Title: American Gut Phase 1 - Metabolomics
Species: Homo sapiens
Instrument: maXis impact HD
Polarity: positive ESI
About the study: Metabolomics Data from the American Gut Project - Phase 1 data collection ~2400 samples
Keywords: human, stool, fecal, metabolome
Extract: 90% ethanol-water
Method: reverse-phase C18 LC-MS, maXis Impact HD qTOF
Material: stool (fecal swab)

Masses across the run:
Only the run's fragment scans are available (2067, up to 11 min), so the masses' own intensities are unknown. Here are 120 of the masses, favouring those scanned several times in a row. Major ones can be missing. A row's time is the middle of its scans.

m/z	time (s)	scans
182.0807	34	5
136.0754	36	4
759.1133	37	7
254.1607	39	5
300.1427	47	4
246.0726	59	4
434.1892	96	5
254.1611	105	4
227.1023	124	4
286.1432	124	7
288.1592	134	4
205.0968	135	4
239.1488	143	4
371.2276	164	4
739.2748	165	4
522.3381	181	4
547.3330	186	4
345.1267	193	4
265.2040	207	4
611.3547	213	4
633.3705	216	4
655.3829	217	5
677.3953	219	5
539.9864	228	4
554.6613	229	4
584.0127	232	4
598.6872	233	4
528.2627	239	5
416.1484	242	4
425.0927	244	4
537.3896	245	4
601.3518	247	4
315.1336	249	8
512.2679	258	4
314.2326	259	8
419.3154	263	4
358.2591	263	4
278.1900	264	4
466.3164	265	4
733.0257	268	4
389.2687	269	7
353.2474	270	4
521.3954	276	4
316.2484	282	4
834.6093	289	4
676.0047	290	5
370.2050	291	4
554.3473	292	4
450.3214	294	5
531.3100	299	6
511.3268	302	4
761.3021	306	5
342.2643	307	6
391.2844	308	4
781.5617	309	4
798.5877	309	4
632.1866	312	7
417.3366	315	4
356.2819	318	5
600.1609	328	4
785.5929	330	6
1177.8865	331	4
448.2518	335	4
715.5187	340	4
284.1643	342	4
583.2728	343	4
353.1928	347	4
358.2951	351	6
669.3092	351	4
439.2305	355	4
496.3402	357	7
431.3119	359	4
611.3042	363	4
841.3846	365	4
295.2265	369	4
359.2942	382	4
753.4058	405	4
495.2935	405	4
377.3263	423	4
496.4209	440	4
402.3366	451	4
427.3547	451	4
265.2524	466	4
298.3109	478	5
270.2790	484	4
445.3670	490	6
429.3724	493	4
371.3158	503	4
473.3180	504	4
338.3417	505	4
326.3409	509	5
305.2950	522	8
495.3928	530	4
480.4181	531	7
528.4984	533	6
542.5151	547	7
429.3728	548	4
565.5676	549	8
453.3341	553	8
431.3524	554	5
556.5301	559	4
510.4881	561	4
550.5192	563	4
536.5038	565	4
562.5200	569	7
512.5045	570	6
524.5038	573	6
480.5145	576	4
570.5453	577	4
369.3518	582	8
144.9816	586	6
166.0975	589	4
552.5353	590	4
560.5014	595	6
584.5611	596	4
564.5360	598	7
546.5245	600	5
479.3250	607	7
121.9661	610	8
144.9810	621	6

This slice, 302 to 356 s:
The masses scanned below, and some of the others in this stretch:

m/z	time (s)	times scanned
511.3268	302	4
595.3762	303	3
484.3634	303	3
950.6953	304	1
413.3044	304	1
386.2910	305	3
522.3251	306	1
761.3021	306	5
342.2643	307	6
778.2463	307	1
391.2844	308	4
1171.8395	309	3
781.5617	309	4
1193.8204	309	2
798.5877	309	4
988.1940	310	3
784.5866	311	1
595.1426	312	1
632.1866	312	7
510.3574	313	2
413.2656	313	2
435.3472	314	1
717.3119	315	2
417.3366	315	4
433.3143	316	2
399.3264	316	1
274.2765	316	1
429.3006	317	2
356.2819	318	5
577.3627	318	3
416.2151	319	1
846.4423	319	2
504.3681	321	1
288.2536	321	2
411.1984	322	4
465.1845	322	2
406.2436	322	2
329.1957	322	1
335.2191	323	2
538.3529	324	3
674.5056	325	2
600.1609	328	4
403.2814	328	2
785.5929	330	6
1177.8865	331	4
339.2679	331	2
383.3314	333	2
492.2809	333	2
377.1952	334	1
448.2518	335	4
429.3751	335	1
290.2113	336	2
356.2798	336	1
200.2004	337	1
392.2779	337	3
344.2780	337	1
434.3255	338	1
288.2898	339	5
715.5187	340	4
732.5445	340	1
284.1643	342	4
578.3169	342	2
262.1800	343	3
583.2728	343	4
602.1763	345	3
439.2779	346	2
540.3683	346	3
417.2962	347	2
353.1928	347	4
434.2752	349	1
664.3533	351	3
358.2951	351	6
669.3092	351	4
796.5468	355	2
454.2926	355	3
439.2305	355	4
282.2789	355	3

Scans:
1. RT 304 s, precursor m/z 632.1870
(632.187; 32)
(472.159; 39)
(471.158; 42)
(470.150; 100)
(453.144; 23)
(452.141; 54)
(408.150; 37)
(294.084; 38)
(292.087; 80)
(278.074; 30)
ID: Ranked ion formulas (unconfirmed): C32H30N3O11+ 0.47.

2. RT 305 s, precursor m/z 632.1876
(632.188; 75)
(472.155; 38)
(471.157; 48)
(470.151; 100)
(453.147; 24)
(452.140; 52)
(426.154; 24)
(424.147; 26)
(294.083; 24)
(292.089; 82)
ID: Ranked ion formulas (unconfirmed): C32H30N3O11+ 0.48.

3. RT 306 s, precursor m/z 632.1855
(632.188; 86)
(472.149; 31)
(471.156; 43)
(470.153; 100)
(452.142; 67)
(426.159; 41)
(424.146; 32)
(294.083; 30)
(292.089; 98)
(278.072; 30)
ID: Ranked ion formulas (unconfirmed): C30H31N3NaO11+ 0.09.

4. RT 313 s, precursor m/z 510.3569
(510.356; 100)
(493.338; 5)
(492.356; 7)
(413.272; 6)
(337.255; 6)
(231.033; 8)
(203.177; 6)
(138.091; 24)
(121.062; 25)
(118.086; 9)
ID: Composition C32H48NO4+; not identified further. This scan alone may not settle the call.

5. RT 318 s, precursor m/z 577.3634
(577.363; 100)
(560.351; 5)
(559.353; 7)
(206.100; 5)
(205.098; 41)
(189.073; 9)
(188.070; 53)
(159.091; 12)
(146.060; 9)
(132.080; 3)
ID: C35H49N2O5+; most likely C35H48N2O5 as [M+H]+. No structure assigned. Estimated probability 0.91. Class: Steroids and steroid derivatives.
Possible structures for C35H48N2O5 [M+H]+ (probability): 25% CC(CCC(=O)NC(Cc1c[nH]c2ccccc12)C(=O)O)C1CCC2C3C(=O)CC4CC(O)CCC4(C)C3CCC12C; 4% CC(CCC(=O)NC(Cc1c[nH]c2ccccc12)C(=O)O)C1CCC2C3CCC4CC(=O)CCC4(C)C3CC(O)C12C (in silico); 71% other
Assigned peaks: 132.080: C9H10N+; 146.060: C9H8NO+; 159.091: C10H11N2+; 188.070: C11H10NO2+; 577.363: C35H49N2O5+ (precursor)

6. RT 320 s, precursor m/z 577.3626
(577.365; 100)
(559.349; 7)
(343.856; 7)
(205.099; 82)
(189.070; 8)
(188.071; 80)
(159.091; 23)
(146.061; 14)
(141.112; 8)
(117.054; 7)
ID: C35H49N2O5+; most likely C35H48N2O5 as [M+H]+. No structure assigned. Estimated probability 0.87. Class: Steroids and steroid derivatives.
Possible structures for C35H48N2O5 [M+H]+ (probability): 10% CC(CCC(=O)NC(Cc1c[nH]c2ccccc12)C(=O)O)C1CCC2C3C(=O)CC4CC(O)CCC4(C)C3CCC12C; 90% other
Assigned peaks: 117.054: C5H9O3+; 159.091: C10H11N2+; 188.071: C11H10NO2+; 189.070: C15H9+; 559.349: C35H47N2O4+ (H2O lost); 577.365: C35H49N2O5+ (precursor)

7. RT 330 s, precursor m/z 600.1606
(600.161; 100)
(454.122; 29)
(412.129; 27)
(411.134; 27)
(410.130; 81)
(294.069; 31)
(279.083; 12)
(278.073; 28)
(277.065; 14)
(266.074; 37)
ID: Ranked ion formulas (unconfirmed): C31H26N3O10+ 0.14.

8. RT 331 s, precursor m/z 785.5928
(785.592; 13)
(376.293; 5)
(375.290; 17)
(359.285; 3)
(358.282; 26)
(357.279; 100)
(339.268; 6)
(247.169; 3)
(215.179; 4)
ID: Composition C48H81O8+; not identified further. Estimated probability 1.00. Class: Steroids and steroid derivatives.
Assigned peaks: 215.179: C16H23+; 339.268: C24H35O+; 357.279: C24H37O2+; 785.592: C48H81O8+ (precursor)

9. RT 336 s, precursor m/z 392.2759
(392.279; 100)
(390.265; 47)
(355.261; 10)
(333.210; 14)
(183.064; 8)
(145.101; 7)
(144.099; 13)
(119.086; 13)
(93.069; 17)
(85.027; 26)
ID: Small ions: 119.086 C9H11+, 93.069 C7H9+.

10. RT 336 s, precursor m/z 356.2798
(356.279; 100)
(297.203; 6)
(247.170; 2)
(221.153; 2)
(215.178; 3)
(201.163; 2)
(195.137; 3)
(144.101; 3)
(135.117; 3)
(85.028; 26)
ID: Fragments are those of a acylcarnitine. Mass fits CAR 13:1, C20H37NO4, as [M+H]+.
Assigned peaks: 85.028: C4H5O2+; 135.117: C10H15+; 144.101: C7H14NO2+; 195.137: C12H19O2+ (C8H19NO2 lost); 356.279: C20H38NO4+ (precursor)

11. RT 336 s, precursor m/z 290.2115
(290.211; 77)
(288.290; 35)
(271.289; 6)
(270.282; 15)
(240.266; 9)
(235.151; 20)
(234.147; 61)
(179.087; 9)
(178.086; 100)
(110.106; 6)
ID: Composition C18H28NO2+; not identified further. Estimated probability 0.96.
Assigned peaks: 178.086: C10H12NO2+ (C8H16 lost); 234.147: C14H20NO2+ (C4H8 lost); 290.211: C18H28NO2+ (precursor)

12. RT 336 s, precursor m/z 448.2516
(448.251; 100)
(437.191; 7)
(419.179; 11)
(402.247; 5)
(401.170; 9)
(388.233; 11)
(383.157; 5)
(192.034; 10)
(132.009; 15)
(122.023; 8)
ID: Unknown.

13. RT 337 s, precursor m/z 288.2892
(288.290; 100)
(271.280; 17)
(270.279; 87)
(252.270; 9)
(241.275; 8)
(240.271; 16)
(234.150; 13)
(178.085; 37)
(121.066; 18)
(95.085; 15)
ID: Ion formula probably C17H38NO2+.

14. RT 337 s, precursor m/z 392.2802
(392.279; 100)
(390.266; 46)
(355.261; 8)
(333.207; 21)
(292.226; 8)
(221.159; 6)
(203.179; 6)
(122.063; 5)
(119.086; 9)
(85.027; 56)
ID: Ion formula probably C23H38NO4+. This scan alone may not settle the call.

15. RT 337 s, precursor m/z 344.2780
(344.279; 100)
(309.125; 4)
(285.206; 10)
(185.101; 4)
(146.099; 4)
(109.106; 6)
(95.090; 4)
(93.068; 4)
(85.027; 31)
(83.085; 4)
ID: Small ions: 83.085 C6H11+.

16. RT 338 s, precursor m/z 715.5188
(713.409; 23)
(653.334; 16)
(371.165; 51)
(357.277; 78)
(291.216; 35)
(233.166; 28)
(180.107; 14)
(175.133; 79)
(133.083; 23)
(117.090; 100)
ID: Ion formula probably C36H75O13+.

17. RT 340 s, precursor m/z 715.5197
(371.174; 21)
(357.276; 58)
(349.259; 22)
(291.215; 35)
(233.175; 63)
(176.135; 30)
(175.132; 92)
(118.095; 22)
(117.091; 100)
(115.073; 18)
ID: [M+H]+ of C36H74O13; a weak lead is PPG (12), CC(O)COC(C)COC(C)COC(C)COC(C)COC(C)COC(C)COC(C)COC(C)COC(C)COC(C)COC(C)CO or something close to it.

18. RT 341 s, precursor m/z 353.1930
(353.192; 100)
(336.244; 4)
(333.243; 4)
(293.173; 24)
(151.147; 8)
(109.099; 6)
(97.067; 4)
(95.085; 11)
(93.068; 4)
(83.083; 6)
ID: Ion formula probably C17H30NaO6+.

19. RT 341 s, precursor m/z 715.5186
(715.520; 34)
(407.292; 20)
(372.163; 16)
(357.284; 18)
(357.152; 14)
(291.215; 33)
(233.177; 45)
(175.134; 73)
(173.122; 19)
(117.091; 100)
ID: Composition C36H75O13+; not identified further. This scan alone may not settle the call.

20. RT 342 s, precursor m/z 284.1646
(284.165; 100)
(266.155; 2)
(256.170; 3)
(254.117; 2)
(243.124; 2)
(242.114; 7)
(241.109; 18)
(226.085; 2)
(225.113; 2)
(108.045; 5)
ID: C18H22NO2+; most likely C18H21NO2 as [M+H]+. No structure assigned. Estimated probability 0.82.
Possible structures for C18H21NO2 [M+H]+ (probability): 11% CC(C)c1cc(N=C2C=CC(=O)C=C2)cc(C(C)C)c1O; 4% CC(C)C1=CC(=Nc2cccc(O)c2)C=C(C(C)C)C1=O; 85% other
Assigned peaks: 108.045: C6H6NO+ (C12H16O lost); 225.113: C15H15NO+•; 226.085: C14H12NO2+ (C4H10 lost); 241.109: C15H15NO2+•; 243.124: C15H17NO2+•; 254.117: C16H16NO2+ (C2H6 lost); 284.165: C18H22NO2+ (precursor)

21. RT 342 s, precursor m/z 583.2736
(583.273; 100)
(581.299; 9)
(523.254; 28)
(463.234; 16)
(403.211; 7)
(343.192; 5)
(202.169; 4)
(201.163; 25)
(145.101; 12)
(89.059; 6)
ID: Ion formula probably C27H44NaO12+. This scan alone may not settle the call.

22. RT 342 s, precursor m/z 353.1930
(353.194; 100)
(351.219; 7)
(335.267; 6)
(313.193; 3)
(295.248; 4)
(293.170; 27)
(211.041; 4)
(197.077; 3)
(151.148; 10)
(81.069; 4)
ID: Ion formula probably C17H30NaO6+. Estimated probability 0.61.
Assigned peaks: 81.069: C6H9+; 151.148: C11H19+; 197.077: C8H14NaO4+ (C9H16O2 lost); 293.170: C15H26NaO4+ (C2H4O2 lost); 353.194: C17H30NaO6+ (precursor)

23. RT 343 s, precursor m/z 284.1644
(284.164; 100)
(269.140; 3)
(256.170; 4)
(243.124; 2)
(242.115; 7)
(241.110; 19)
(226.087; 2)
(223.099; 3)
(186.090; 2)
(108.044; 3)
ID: C18H22NO2+; most likely C18H21NO2 as [M+H]+. No structure assigned.

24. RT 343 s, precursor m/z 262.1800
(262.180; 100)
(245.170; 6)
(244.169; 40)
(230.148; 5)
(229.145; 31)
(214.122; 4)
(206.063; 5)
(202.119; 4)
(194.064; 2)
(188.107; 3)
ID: Composition C16H24NO2+; not identified further. This scan alone may not settle the call. Estimated probability 0.94.
Assigned peaks: 188.107: C12H14NO+ (C4H10O lost); 214.122: C14H16NO+; 229.145: C15H19NO+•; 244.169: C16H22NO+ (H2O lost); 262.180: C16H24NO2+ (precursor)

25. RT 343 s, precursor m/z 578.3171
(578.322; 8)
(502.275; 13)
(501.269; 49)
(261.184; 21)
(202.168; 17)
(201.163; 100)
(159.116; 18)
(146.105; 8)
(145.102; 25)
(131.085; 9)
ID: Ion formula probably C27H48NO12+. This scan alone may not settle the call. Estimated probability 0.85.
Assigned peaks: 131.085: C10H11+; 159.116: C12H15+; 201.163: C15H21+; 261.184: C17H25O2+; 501.269: C25H41O10+ (C2H7NO2 lost); 578.322: C27H48NO12+ (precursor)

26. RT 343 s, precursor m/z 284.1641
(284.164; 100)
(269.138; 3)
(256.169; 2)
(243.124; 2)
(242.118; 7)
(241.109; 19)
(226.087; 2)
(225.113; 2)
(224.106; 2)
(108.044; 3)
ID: C18H22NO2+; most likely C18H21NO2 as [M+H]+. No structure assigned. Estimated probability 0.82.
Possible structures for C18H21NO2 [M+H]+ (probability): 11% CC(C)c1cc(N=C2C=CC(=O)C=C2)cc(C(C)C)c1O; 4% CC(C)C1=CC(=Nc2cccc(O)c2)C=C(C(C)C)C1=O; 85% other
Assigned peaks: 108.044: C6H6NO+ (C12H16O lost); 224.106: C15H14NO+ (C3H8O lost); 241.109: C15H15NO2+•; 256.169: C17H22NO+ (CO lost); 284.164: C18H22NO2+ (precursor)

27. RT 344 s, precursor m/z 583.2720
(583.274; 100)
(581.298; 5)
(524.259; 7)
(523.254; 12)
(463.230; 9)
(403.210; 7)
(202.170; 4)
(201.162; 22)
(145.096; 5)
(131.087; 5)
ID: Small ions: 145.096 C6H13N2O2+.

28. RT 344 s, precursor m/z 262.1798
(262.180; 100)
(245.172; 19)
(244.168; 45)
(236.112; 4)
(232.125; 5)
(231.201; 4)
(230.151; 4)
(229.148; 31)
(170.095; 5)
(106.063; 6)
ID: Composition C16H24NO2+; not identified further. This scan alone may not settle the call.

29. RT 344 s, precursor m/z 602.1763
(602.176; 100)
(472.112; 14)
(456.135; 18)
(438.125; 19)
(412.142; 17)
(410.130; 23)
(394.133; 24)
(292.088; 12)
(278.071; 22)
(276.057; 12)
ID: Mass differences fit C12H20O10 to 278.071. Ranked ion formulas (unconfirmed): C29H33NO11P+ 0.89. If right, neutral C29H32NO11P, [M+H]+. If C29H33NO11P+: assigned product ions: 472.112 C23H23NO8P+, 456.135 C27H23NO4P+, 438.125 C27H21NO3P+.

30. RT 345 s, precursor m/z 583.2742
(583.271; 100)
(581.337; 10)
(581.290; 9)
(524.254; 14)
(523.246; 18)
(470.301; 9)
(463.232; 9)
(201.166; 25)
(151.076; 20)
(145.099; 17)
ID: Ion formula probably C27H44NaO12+. This scan alone may not settle the call.

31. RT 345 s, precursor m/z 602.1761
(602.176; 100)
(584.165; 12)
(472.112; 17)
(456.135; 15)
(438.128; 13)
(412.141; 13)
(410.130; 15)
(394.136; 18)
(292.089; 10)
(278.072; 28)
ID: Mass differences fit H2O to 584.165. Ranked ion formulas (unconfirmed): C31H28N3O10+ 0.15.

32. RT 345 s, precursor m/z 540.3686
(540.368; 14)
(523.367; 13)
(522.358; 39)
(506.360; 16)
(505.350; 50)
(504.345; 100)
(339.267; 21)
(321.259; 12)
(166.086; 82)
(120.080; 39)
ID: C33H50NO5+; most likely C33H49NO5 as [M+H]+. No structure assigned. This scan alone may not settle the call. Estimated probability 0.75.
Assigned peaks: 120.080: C8H10N+; 166.086: C9H12NO2+; 339.267: C24H35O+; 504.345: C33H46NO3+ (2 H2O lost); 540.368: C33H50NO5+ (precursor)

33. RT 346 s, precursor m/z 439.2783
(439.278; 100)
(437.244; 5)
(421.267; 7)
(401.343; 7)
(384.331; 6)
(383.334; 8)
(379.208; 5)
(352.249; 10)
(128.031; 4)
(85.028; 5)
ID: Composition C21H40N2NaO6+; not identified further. Another ion of the same compound would help confirm this.

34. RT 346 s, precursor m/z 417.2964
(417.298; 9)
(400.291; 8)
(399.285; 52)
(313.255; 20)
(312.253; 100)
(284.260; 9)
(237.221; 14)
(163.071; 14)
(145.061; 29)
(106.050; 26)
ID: C21H41N2O6+; most likely C21H40N2O6 as [M+H]+. No structure assigned. Estimated probability 0.99. Class: Carboxylic acids and derivatives.
Possible structures for C21H40N2O6 [M+H]+ (probability): 20% CCCCCCCCCCCCCC(O)CC(=O)NCC(=O)NC(CO)C(=O)O (in silico); 4% CC(C)CCCCCCCCCCC(O)CC(=O)NCC(=O)NC(CO)C(=O)O (in silico); 76% other
Assigned peaks: 106.050: C3H8NO3+; 145.061: C5H9N2O3+; 163.071: C5H11N2O4+; 237.221: C16H29O+ (C5H12N2O5 lost); 312.253: C18H34NO3+ (C3H7NO3 lost); 399.285: C21H39N2O5+ (H2O lost); 417.298: C21H41N2O6+ (precursor)

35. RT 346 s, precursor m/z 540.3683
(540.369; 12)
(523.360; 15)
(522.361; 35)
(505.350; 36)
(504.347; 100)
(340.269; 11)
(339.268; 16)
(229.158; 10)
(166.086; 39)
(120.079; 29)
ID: C33H50NO5+; most likely C33H49NO5 as [M+H]+. No structure assigned. This scan alone may not settle the call. Estimated probability 0.75.
Assigned peaks: 120.079: C8H10N+; 166.086: C9H12NO2+; 229.158: C16H21O+; 339.268: C24H35O+; 504.347: C33H46NO3+ (2 H2O lost); 540.369: C33H50NO5+ (precursor)

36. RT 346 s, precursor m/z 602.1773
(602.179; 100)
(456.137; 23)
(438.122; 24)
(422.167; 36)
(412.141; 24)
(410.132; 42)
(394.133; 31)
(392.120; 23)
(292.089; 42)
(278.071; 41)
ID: Mass differences fit C12H20O10 to 278.071.

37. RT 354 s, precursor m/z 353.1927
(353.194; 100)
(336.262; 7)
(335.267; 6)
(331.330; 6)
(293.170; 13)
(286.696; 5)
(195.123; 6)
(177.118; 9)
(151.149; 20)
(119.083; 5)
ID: Ion formula probably C17H30NaO6+. This scan alone may not settle the call.

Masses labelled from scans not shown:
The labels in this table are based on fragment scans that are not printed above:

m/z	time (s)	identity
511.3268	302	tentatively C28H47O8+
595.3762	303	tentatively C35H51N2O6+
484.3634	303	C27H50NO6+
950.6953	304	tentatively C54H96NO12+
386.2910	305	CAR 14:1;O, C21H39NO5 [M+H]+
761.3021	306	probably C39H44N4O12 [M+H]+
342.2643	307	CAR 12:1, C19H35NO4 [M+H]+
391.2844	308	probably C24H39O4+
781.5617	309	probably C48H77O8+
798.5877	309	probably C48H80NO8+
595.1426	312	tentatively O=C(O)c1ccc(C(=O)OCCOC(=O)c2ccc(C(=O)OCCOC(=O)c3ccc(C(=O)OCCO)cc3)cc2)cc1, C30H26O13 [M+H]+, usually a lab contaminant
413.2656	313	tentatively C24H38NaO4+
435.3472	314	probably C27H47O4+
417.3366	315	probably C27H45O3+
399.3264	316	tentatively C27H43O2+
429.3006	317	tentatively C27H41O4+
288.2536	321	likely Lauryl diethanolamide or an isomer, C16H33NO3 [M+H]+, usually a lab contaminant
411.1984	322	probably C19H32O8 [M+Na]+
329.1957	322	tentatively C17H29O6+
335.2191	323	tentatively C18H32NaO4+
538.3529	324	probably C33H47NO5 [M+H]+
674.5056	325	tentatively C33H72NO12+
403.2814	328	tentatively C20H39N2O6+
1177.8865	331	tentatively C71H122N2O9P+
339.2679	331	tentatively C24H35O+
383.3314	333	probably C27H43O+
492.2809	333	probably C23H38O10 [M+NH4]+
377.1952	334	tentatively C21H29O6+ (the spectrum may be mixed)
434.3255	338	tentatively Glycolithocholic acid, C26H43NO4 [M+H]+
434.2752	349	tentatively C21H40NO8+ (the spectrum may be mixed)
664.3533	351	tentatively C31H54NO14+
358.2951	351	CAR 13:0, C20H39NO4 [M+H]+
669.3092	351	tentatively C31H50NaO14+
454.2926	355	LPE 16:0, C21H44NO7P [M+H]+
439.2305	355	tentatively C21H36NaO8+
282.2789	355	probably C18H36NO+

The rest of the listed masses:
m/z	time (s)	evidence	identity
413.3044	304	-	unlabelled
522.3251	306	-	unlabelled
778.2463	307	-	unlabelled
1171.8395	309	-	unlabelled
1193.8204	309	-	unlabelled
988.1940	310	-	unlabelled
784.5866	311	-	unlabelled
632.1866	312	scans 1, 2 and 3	unlabelled
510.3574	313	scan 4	probably C32H48NO4+
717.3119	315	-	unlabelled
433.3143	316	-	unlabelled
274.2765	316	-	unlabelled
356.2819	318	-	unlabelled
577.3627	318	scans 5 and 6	probably C35H48N2O5 [M+H]+
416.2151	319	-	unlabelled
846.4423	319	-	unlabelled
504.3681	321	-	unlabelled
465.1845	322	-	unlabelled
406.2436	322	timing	probably [M+NH4]+ of the molecule that gives 411.1984 (C19H32O8)
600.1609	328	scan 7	unlabelled
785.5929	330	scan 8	C48H81O8+
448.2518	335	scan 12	unlabelled
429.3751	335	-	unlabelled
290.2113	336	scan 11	C18H28NO2+
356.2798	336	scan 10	CAR 13:1, C20H37NO4 [M+H]+
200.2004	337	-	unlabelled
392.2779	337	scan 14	tentatively C23H38NO4+
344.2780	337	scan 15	unlabelled
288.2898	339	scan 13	tentatively C17H38NO2+
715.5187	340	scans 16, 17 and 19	tentatively PPG (12) or an isomer, C36H74O13 [M+H]+, usually a lab contaminant
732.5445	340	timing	probably [M+NH4]+ of the molecule that gives 715.5187 (tentatively PPG (12) or an isomer), usually a lab contaminant
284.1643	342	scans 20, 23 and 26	probably C18H21NO2 [M+H]+
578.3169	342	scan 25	tentatively C27H48NO12+
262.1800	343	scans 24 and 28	probably C16H24NO2+
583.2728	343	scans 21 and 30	tentatively C27H44NaO12+
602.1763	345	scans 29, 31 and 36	unlabelled
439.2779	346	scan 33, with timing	probably [M+Na]+ of the molecule that gives 417.2962 (C21H40N2O6)
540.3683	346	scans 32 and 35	probably C33H49NO5 [M+H]+
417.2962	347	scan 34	probably C21H40N2O6 [M+H]+
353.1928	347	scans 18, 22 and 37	tentatively C17H30NaO6+
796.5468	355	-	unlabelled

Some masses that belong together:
- At 322 s, 2 masses probably come from one molecule, C19H32O8: 411.1984 [M+Na]+ and 406.2436 [M+NH4]+.
- At 340 s, 2 masses probably come from one molecule, tentatively PPG (12) or an isomer (C36H74O13), usually a lab contaminant: 715.5187 [M+H]+ and 732.5445 [M+NH4]+.
- At 347 s, 2 masses probably come from one molecule, C21H40N2O6: 417.2962 [M+H]+ and 439.2779 [M+Na]+.